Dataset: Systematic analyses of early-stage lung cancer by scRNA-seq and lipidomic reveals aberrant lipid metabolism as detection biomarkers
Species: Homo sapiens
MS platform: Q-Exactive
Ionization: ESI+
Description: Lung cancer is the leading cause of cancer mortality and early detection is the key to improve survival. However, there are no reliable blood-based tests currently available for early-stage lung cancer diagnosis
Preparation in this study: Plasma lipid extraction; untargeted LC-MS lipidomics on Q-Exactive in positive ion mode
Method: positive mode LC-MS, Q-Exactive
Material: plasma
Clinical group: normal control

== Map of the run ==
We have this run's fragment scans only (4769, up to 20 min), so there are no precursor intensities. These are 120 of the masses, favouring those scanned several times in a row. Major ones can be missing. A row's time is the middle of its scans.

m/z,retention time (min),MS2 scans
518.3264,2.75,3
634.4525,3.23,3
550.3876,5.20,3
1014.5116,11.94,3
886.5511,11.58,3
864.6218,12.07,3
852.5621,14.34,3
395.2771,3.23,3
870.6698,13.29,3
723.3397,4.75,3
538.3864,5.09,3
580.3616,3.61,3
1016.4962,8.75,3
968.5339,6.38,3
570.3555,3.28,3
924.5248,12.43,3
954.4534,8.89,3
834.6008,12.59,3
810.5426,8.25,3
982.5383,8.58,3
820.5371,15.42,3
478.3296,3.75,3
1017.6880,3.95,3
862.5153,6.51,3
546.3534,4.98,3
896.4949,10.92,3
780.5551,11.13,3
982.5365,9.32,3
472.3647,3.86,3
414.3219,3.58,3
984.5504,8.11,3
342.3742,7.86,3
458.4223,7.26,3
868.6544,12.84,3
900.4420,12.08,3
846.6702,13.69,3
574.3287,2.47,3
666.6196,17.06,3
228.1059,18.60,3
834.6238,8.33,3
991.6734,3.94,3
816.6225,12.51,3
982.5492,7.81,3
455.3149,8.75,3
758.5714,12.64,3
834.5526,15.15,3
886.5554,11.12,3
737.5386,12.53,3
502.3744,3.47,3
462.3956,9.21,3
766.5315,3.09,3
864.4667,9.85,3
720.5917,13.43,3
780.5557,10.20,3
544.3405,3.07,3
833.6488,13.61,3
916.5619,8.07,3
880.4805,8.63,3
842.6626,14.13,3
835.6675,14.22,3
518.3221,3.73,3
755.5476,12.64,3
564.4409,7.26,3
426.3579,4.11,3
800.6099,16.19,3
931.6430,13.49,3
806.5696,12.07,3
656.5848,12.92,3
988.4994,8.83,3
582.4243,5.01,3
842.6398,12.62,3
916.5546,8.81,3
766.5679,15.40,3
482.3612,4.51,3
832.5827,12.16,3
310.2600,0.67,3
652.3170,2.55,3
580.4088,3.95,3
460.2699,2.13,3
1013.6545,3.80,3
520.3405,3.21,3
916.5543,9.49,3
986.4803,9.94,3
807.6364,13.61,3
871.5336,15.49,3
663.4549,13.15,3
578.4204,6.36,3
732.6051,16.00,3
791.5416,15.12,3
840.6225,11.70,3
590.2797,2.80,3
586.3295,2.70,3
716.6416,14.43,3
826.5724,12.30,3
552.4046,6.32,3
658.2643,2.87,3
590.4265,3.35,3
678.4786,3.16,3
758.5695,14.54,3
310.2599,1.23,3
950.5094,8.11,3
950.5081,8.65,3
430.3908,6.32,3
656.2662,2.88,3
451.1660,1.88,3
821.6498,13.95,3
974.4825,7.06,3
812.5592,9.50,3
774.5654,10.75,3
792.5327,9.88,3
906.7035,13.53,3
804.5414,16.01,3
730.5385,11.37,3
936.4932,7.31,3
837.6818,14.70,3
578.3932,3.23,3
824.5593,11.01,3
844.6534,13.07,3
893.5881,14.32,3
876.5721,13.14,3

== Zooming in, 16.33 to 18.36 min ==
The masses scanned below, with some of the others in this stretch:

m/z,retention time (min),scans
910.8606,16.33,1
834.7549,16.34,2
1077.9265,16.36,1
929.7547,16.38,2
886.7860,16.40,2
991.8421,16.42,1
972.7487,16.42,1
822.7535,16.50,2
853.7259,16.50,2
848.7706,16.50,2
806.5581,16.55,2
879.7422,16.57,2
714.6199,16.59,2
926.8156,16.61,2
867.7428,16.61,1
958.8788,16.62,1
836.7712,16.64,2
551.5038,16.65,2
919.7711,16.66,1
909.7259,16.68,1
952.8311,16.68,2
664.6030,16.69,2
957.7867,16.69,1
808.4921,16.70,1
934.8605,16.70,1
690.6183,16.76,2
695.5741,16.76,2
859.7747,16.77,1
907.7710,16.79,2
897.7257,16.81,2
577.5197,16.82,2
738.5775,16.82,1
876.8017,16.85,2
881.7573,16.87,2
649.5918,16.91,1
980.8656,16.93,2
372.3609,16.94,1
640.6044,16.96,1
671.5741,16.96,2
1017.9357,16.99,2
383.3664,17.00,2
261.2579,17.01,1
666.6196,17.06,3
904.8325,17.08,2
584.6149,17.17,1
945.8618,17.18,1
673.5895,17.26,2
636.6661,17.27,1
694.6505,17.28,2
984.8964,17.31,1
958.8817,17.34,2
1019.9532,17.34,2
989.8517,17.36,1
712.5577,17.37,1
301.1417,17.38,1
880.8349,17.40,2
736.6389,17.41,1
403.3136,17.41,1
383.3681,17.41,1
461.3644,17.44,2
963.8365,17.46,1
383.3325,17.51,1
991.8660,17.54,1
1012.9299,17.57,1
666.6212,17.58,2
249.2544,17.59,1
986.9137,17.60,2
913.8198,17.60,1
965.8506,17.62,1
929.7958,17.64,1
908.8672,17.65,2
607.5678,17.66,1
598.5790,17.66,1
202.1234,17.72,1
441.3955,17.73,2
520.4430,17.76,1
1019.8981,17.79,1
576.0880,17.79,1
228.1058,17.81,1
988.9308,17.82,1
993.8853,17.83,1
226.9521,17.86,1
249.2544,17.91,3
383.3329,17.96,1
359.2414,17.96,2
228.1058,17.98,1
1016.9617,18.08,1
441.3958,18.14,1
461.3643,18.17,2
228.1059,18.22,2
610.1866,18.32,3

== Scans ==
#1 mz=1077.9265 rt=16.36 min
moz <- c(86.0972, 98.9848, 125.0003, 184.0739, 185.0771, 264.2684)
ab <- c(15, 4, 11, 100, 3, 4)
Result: Tentative composition C65H126N2O7P+. (p = 0.64)

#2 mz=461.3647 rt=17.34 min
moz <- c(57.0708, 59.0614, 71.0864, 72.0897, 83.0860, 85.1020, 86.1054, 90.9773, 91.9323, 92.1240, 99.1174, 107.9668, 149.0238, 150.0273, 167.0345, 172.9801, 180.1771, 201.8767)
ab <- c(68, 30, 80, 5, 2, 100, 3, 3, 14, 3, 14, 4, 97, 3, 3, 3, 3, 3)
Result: Assigned product ions: 149.0238 C8H5O3+, 85.1020 C6H13+, 71.0864 C5H11+. [M+H]+ of C29H48O4; a weak lead is CC(C)CCCCCCCCOC(=O)c1ccccc1C(=O)OCCCCCCCC(C)C or something close to it. (p = 0.51). Class: Benzene and substituted derivatives.
Candidates for C29H48O4 [M+H]+, with the chance of each: CC(C)CCCCCCCCOC(=O)c1ccccc1C(=O)OCCCCCCCC(C)C, p=0.08; 1-O-decyl 2-O-undecyl benzene-1,2-dicarboxylate, CCCCCCCCCCCOC(=O)c1ccccc1C(=O)OCCCCCCCCCC, p=0.08; CC(C)CCCCCCCCCCOC(=O)c1ccccc1C(=O)OCCCCCC(C)C, p=0.05; 1-O-decyl 2-O-(9-methyldecyl) benzene-1,2-dicarboxylate, CCCCCCCCCCOC(=O)c1ccccc1C(=O)OCCCCCCCCC(C)C, p=0.04; 2-O-(8-methylnonyl) 1-O-undecyl benzene-1,2-dicarboxylate, CCCCCCCCCCCOC(=O)c1ccccc1C(=O)OCCCCCCCC(C)C, p=0.03; other, p=0.72

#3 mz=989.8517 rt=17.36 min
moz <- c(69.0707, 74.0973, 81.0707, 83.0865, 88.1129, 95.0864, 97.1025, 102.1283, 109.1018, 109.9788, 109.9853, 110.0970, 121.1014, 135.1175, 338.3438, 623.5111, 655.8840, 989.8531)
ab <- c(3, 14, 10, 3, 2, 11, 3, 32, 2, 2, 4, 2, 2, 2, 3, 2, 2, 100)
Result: Ion formula C63H114NaO6+; adduct and structure open.

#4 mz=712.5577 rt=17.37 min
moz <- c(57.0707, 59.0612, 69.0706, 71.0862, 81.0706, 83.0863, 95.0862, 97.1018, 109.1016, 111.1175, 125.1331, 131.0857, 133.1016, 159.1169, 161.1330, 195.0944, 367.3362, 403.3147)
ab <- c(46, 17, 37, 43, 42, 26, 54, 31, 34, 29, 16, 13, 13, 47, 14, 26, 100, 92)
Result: By mass alone: 95.0862 C7H11+, 81.0706 C6H9+, 71.0862 C5H11+, 69.0706 C5H9+, 57.0707 C4H9+.

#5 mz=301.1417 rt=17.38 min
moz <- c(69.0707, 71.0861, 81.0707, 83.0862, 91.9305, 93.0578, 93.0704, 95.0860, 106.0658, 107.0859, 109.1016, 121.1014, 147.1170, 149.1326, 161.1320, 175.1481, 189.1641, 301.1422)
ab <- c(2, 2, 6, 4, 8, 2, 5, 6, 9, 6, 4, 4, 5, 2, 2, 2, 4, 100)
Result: By mass alone: 109.1016 C8H13+, 106.0658 C7H8N+, 95.0860 C7H11+, 93.0704 C7H9+, 81.0707 C6H9+.

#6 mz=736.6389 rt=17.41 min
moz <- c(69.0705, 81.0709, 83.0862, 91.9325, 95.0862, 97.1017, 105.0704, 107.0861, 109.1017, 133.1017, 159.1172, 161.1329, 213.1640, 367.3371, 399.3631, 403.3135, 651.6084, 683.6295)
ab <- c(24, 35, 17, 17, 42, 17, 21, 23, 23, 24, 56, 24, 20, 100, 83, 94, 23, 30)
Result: By mass alone: 109.1017 C8H13+, 107.0861 C8H11+, 95.0862 C7H11+, 81.0709 C6H9+, 69.0705 C5H9+.

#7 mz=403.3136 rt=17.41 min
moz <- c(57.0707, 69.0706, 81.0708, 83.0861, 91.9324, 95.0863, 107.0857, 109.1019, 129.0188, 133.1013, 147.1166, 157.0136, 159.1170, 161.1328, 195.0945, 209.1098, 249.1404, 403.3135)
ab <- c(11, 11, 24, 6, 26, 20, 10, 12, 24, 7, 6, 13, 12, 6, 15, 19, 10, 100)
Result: By mass alone: 109.1019 C8H13+, 95.0863 C7H11+, 81.0708 C6H9+, 69.0706 C5H9+, 57.0707 C4H9+.

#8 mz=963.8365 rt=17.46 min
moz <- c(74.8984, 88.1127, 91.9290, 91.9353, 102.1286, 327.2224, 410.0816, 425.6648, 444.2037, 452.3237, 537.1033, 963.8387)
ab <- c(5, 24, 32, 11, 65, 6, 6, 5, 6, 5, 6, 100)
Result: Ion formula C61H112NaO6+; adduct and structure open. Another ion of the same compound would help confirm this. Much of the strong signal is not assigned to this ion.

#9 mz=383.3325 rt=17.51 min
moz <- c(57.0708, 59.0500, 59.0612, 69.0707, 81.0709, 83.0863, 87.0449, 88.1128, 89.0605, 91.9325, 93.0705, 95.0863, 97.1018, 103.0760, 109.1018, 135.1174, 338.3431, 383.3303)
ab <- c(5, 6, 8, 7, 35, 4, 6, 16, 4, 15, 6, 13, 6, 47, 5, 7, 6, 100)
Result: Ion formula C27H43O+; adduct and structure open. This scan alone may not settle the call.

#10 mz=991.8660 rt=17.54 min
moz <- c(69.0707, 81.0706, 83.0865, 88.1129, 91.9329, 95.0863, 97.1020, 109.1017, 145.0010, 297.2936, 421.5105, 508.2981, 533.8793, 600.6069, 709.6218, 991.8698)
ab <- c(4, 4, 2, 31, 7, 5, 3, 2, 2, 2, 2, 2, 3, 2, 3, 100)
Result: A weak lead: HexCer 54:4;O2, C60H111NO8, [M+NH4]+. (p = 0.51)

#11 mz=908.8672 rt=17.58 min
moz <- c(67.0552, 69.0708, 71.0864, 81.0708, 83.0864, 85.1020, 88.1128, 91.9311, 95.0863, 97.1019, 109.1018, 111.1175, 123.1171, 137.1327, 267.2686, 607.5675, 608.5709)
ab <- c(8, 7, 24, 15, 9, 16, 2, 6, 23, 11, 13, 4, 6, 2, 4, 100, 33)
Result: [M+NH4]+ of TG 54:0, C57H110O6 (rule-based lipid annotation). Only the total of carbons and double bonds is known.

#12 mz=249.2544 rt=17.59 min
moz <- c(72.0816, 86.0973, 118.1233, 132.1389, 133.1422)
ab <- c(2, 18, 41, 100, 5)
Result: By mass alone: 132.1389 C7H18NO+, 118.1233 C6H16NO+.

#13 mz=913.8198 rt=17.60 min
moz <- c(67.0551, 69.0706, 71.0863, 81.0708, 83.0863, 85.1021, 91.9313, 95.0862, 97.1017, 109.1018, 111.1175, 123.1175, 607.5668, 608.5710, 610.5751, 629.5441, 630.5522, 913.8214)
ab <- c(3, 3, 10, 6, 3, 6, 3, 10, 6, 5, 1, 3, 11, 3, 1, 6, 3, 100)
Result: Comes out with scan 11, and together they fit one molecule, C57H110O6, as [M+NH4]+ there and [M+Na]+ here. That would make the ion C57H110NaO6+.

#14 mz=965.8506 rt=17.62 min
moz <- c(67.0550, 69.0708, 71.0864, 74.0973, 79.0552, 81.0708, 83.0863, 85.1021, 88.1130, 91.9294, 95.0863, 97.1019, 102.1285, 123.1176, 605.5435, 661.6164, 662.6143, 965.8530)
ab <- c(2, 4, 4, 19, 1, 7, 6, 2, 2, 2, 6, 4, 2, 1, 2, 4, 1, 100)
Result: Ion formula C61H114NaO6+; adduct and structure open. Another ion of the same compound would help confirm this. (p = 0.97)

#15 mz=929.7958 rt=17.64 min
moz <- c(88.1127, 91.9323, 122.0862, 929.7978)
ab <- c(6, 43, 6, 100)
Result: Comes out with scan 11, and together they fit one molecule, C57H110O6, as [M+NH4]+ there and [M+K]+ here. The ion is then C57H110KO6+.

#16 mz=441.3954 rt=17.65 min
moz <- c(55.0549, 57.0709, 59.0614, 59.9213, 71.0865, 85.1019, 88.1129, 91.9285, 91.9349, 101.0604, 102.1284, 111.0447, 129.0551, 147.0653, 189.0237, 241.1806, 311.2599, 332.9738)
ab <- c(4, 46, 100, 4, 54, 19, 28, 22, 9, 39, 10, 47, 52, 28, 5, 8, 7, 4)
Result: Likely formula C27H52O4 ([M+H]+, ion C27H53O4+). (p = 0.90).
Candidates for C27H52O4 [M+H]+, with the chance of each: CCCCCCCCCCCCCOC(=O)CCCCC(=O)OCCCCCCCC (in silico), p=0.14; other, p=0.86

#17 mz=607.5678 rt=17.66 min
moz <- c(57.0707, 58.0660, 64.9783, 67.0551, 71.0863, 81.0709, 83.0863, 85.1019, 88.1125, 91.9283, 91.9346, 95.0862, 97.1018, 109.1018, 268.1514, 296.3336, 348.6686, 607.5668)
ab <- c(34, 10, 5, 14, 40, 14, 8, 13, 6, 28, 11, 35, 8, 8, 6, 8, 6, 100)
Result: Fragment formulas: 95.0862 C7H11+, 71.0863 C5H11+, 57.0707 C4H9+. Likely formula C39H76O5 ([M+H-H2O]+, ion C39H75O4+). (p = 0.84) Class: Glycerolipids.

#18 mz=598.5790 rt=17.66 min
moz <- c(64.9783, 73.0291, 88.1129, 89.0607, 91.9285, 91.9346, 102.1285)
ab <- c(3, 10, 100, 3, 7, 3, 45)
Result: Tentative composition C37H76NO4+. (p = 0.62)

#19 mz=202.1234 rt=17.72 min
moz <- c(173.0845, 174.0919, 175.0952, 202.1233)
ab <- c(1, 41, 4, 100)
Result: Losses from the precursor: C2H4 to 174.0919. [M+H]+ of C13H15NO; best candidate, uncertain: 6-ethoxy-2,4-dimethylquinoline, CCOc1ccc2nc(C)cc(C)c2c1. (p = 0.66).
Candidates for C13H15NO [M+H]+, with the chance of each: 6-ethoxy-2,4-dimethylquinoline, CCOc1ccc2nc(C)cc(C)c2c1, p=0.66; other, p=0.34

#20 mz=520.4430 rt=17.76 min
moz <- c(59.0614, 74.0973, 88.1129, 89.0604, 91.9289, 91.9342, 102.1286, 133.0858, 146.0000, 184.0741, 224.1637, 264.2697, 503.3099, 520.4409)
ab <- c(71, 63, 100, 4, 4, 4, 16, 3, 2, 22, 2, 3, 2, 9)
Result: By mass alone: 102.1286 C6H16N+, 88.1129 C5H14N+, 74.0973 C4H12N+, 59.0614 C2H7N2+.

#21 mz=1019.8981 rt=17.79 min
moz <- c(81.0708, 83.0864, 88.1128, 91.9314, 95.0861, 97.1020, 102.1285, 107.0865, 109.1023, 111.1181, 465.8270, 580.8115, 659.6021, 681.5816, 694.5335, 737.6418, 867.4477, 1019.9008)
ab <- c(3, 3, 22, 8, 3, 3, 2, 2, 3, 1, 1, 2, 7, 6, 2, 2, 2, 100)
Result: Ion formula C65H120NaO6+; adduct and structure open. Another ion of the same compound would help confirm this.

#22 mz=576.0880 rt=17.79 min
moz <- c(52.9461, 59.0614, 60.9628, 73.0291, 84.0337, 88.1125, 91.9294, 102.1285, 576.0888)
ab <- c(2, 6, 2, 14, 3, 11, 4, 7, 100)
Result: By mass alone: 102.1285 C6H16N+, 88.1125 C5H14N+, 73.0291 C3H5O2+, 59.0614 C2H7N2+.

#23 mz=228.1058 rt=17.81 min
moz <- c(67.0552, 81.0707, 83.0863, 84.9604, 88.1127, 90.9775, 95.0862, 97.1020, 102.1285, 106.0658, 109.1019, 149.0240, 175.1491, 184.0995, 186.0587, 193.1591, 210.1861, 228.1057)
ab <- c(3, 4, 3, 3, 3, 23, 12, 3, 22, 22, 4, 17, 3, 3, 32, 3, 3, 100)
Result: Losses from the precursor: C3H6 to 186.0587. Tentative composition C11H18NO2S+. The call may need more than this one scan. (p = 0.76)

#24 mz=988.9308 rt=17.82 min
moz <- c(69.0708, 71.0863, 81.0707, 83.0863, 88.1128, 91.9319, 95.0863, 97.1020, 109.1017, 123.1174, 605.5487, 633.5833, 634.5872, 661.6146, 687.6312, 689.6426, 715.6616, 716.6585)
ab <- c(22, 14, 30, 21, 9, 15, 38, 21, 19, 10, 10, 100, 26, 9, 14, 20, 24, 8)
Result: Fragments: 633.5833 C41H77O4+, 95.0863 C7H11+. Level 3: TG 60:2 | C63H118O6 | [M+NH4]+.

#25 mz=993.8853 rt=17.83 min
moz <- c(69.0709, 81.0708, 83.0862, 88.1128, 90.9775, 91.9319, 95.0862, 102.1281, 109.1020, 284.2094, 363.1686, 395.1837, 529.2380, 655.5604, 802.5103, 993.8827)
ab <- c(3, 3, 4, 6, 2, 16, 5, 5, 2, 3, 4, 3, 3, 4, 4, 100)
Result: Elutes with scan 24, and the two masses fit one molecule, C63H118O6, as [M+NH4]+ there and [M+Na]+ here. That would make the ion C63H118NaO6+.

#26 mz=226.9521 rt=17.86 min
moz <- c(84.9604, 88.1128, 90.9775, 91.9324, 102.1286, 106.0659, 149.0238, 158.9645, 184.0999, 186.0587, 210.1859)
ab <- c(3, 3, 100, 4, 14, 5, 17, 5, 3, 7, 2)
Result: Likely salt cluster ion. (p = 0.97)

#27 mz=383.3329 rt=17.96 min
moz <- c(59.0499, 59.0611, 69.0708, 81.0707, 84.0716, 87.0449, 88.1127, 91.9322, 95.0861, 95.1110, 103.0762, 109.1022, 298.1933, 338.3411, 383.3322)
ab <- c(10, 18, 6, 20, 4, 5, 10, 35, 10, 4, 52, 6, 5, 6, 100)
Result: Tentative composition C27H43O+. The call may need more than this one scan.

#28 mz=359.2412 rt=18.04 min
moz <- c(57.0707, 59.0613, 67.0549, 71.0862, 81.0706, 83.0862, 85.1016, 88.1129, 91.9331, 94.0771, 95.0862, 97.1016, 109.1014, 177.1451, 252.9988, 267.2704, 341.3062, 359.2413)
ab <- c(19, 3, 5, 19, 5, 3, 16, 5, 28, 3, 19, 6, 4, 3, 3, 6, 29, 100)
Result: Likely formula C17H36O6 ([M+Na]+, ion C17H36NaO6+). (p = 0.88) Class: Organooxygen compounds. Another ion of the same compound would help confirm this.

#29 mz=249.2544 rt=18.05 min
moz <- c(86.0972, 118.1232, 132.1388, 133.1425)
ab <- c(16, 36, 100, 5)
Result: By mass alone: 132.1388 C7H18NO+, 118.1232 C6H16NO+.

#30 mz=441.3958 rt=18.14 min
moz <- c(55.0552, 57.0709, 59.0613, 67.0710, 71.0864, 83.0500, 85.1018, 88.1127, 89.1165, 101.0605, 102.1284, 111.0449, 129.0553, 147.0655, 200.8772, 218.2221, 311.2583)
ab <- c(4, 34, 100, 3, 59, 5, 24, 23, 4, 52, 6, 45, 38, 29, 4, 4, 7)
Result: Fragments: 147.0655 C6H11O4+, 129.0553 C6H9O3+, 111.0449 C6H7O2+, 101.0605 C5H9O2+, 71.0864 C5H11+, 57.0709 C4H9+. Likely formula C27H52O4 ([M+H]+, ion C27H53O4+). (p = 0.90).
Candidates for C27H52O4 [M+H]+, with the chance of each: CCCCCCCCCCCCCOC(=O)CCCCC(=O)OCCCCCCCC (in silico), p=0.14; other, p=0.86

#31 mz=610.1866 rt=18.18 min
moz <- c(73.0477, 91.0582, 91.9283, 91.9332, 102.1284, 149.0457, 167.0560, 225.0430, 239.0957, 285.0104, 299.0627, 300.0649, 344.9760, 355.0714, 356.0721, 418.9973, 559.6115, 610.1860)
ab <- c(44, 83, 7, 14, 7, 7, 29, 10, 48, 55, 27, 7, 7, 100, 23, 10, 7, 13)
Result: Likely siloxane background ion. (p = 0.95)

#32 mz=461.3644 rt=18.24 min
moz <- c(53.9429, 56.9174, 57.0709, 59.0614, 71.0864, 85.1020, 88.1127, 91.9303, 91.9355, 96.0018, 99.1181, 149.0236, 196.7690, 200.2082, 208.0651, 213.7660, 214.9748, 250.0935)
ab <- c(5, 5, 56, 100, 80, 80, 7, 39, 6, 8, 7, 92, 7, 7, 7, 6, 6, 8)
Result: Ion formula C29H49O4+; adduct and structure open. This scan alone may not settle the call. (p = 0.94)

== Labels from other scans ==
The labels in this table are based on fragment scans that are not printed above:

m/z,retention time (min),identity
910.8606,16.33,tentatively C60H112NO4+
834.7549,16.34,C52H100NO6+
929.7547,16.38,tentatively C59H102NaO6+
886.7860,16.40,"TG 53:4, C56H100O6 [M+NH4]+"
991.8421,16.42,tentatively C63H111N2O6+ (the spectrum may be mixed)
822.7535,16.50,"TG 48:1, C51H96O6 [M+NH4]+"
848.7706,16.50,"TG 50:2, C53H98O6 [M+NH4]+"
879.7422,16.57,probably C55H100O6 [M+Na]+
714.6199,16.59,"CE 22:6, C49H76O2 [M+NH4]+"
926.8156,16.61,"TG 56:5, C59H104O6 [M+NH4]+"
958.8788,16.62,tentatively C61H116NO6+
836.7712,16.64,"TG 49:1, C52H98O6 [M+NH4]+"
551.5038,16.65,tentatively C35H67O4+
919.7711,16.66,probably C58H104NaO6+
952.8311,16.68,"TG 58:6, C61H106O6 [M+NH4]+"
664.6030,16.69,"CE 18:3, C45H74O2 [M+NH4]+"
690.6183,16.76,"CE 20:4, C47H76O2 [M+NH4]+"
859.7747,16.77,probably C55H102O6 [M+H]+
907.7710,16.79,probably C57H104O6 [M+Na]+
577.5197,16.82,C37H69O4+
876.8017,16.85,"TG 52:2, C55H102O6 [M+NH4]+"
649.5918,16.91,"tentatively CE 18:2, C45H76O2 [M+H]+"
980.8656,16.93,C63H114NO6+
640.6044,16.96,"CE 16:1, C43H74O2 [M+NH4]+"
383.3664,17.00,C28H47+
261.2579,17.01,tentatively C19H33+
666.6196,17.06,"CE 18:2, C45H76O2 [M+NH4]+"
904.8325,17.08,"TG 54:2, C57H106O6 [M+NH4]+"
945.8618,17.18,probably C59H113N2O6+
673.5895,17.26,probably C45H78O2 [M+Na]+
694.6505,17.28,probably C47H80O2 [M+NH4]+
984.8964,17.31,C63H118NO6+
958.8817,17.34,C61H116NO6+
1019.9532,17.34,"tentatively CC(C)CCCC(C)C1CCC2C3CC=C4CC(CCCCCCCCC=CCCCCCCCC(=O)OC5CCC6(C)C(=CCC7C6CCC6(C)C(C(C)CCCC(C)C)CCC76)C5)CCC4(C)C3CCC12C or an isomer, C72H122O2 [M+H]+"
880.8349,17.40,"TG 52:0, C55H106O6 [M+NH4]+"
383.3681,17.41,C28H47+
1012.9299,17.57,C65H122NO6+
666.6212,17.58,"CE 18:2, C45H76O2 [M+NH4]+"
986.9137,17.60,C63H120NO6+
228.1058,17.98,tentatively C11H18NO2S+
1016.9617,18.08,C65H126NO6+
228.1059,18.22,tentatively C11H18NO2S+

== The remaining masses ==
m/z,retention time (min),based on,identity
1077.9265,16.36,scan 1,tentatively C65H126N2O7P+
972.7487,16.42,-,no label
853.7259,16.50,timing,probably [M+Na]+ of the molecule that gives 848.7706 (TG 50:2)
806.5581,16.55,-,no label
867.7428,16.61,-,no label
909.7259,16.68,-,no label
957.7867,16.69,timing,probably [M+Na]+ of the molecule that gives 952.8311 (TG 58:6)
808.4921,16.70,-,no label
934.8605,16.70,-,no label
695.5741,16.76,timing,probably [M+Na]+ of the molecule that gives 690.6183 (CE 20:4)
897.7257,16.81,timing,probably [M+K]+ of the molecule that gives 876.8017 (TG 52:2)
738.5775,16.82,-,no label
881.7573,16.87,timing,probably [M+Na]+ of the molecule that gives 876.8017 (TG 52:2)
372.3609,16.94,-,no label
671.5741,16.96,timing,probably [M+Na]+ of the molecule that gives 649.5918 (tentatively CE 18:2)
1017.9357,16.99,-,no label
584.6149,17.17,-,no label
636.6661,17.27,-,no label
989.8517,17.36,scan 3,probably C63H114NaO6+
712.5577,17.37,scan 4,no label
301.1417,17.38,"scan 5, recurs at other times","no label (perhaps background, or a peak's tail)"
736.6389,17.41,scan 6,no label
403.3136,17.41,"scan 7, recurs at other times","no label (perhaps background, or a peak's tail)"
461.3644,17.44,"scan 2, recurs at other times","tentatively CC(C)CCCCCCCCOC(=O)c1ccccc1C(=O)OCCCCCCCC(C)C or an isomer, C29H48O4 [M+H]+, usually a lab contaminant (perhaps background, or a peak's tail)"
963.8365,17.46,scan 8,probably C61H112NaO6+ (the spectrum may be mixed)
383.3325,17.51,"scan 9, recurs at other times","probably C27H43O+ (perhaps background, or a peak's tail)"
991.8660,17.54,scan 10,"tentatively HexCer 54:4;O2, C60H111NO8 [M+NH4]+"
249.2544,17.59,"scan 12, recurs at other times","no label (perhaps background, or a peak's tail)"
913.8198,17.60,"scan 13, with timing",probably [M+Na]+ of the molecule that gives 908.8672 (TG 54:0)
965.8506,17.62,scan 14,probably C61H114NaO6+
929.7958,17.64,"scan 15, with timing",probably [M+K]+ of the molecule that gives 908.8672 (TG 54:0)
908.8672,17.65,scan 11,"TG 54:0, C57H110O6 [M+NH4]+"
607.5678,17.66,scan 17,probably C39H76O5 [M+H-H2O]+
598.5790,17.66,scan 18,tentatively C37H76NO4+
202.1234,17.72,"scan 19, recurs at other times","tentatively 6-ethoxy-2,4-dimethylquinoline, C13H15NO [M+H]+ (perhaps background, or a peak's tail)"
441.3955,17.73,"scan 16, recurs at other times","probably C27H52O4 [M+H]+ (perhaps background, or a peak's tail)"
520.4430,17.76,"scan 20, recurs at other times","no label (perhaps background, or a peak's tail)"
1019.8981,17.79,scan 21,probably C65H120NaO6+
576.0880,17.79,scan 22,no label
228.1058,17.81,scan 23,tentatively C11H18NO2S+
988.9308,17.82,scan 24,"TG 60:2, C63H118O6 [M+NH4]+"
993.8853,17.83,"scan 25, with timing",probably [M+Na]+ of the molecule that gives 988.9308 (TG 60:2)
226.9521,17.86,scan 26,probably a salt cluster ion
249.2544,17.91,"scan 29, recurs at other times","no label (perhaps background, or a peak's tail)"
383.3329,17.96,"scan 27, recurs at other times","tentatively C27H43O+ (perhaps background, or a peak's tail)"
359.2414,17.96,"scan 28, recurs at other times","probably C17H36O6 [M+Na]+ (perhaps background, or a peak's tail)"
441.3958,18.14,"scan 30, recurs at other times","probably C27H52O4 [M+H]+ (perhaps background, or a peak's tail)"
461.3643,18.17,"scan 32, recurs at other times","probably C29H49O4+ (perhaps background, or a peak's tail)"
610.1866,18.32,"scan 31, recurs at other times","probably a siloxane background ion (perhaps background, or a peak's tail)"

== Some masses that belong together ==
- At 16.50 min, 2 masses probably come from one molecule, TG 50:2 (C53H98O6): 848.7706 [M+NH4]+ and 853.7259 [M+Na]+.
- At 16.68 min, 2 masses probably come from one molecule, TG 58:6 (C61H106O6): 952.8311 [M+NH4]+ and 957.7867 [M+Na]+.
- At 16.76 min, 2 masses probably come from one molecule, CE 20:4 (C47H76O2): 690.6183 [M+NH4]+ and 695.5741 [M+Na]+.
- At 16.85 min, 3 masses probably come from one molecule, TG 52:2 (C55H102O6): 876.8017 [M+NH4]+, 881.7573 [M+Na]+ and 897.7257 [M+K]+.
- At 16.91 min, 2 masses probably come from one molecule, tentatively CE 18:2 (C45H76O2): 649.5918 [M+H]+ and 671.5741 [M+Na]+.
- At 17.65 min, 3 masses probably come from one molecule, TG 54:0 (C57H110O6): 908.8672 [M+NH4]+, 913.8198 [M+Na]+ and 929.7958 [M+K]+.
- At 17.82 min, 2 masses probably come from one molecule, TG 60:2 (C63H118O6): 988.9308 [M+NH4]+ and 993.8853 [M+Na]+.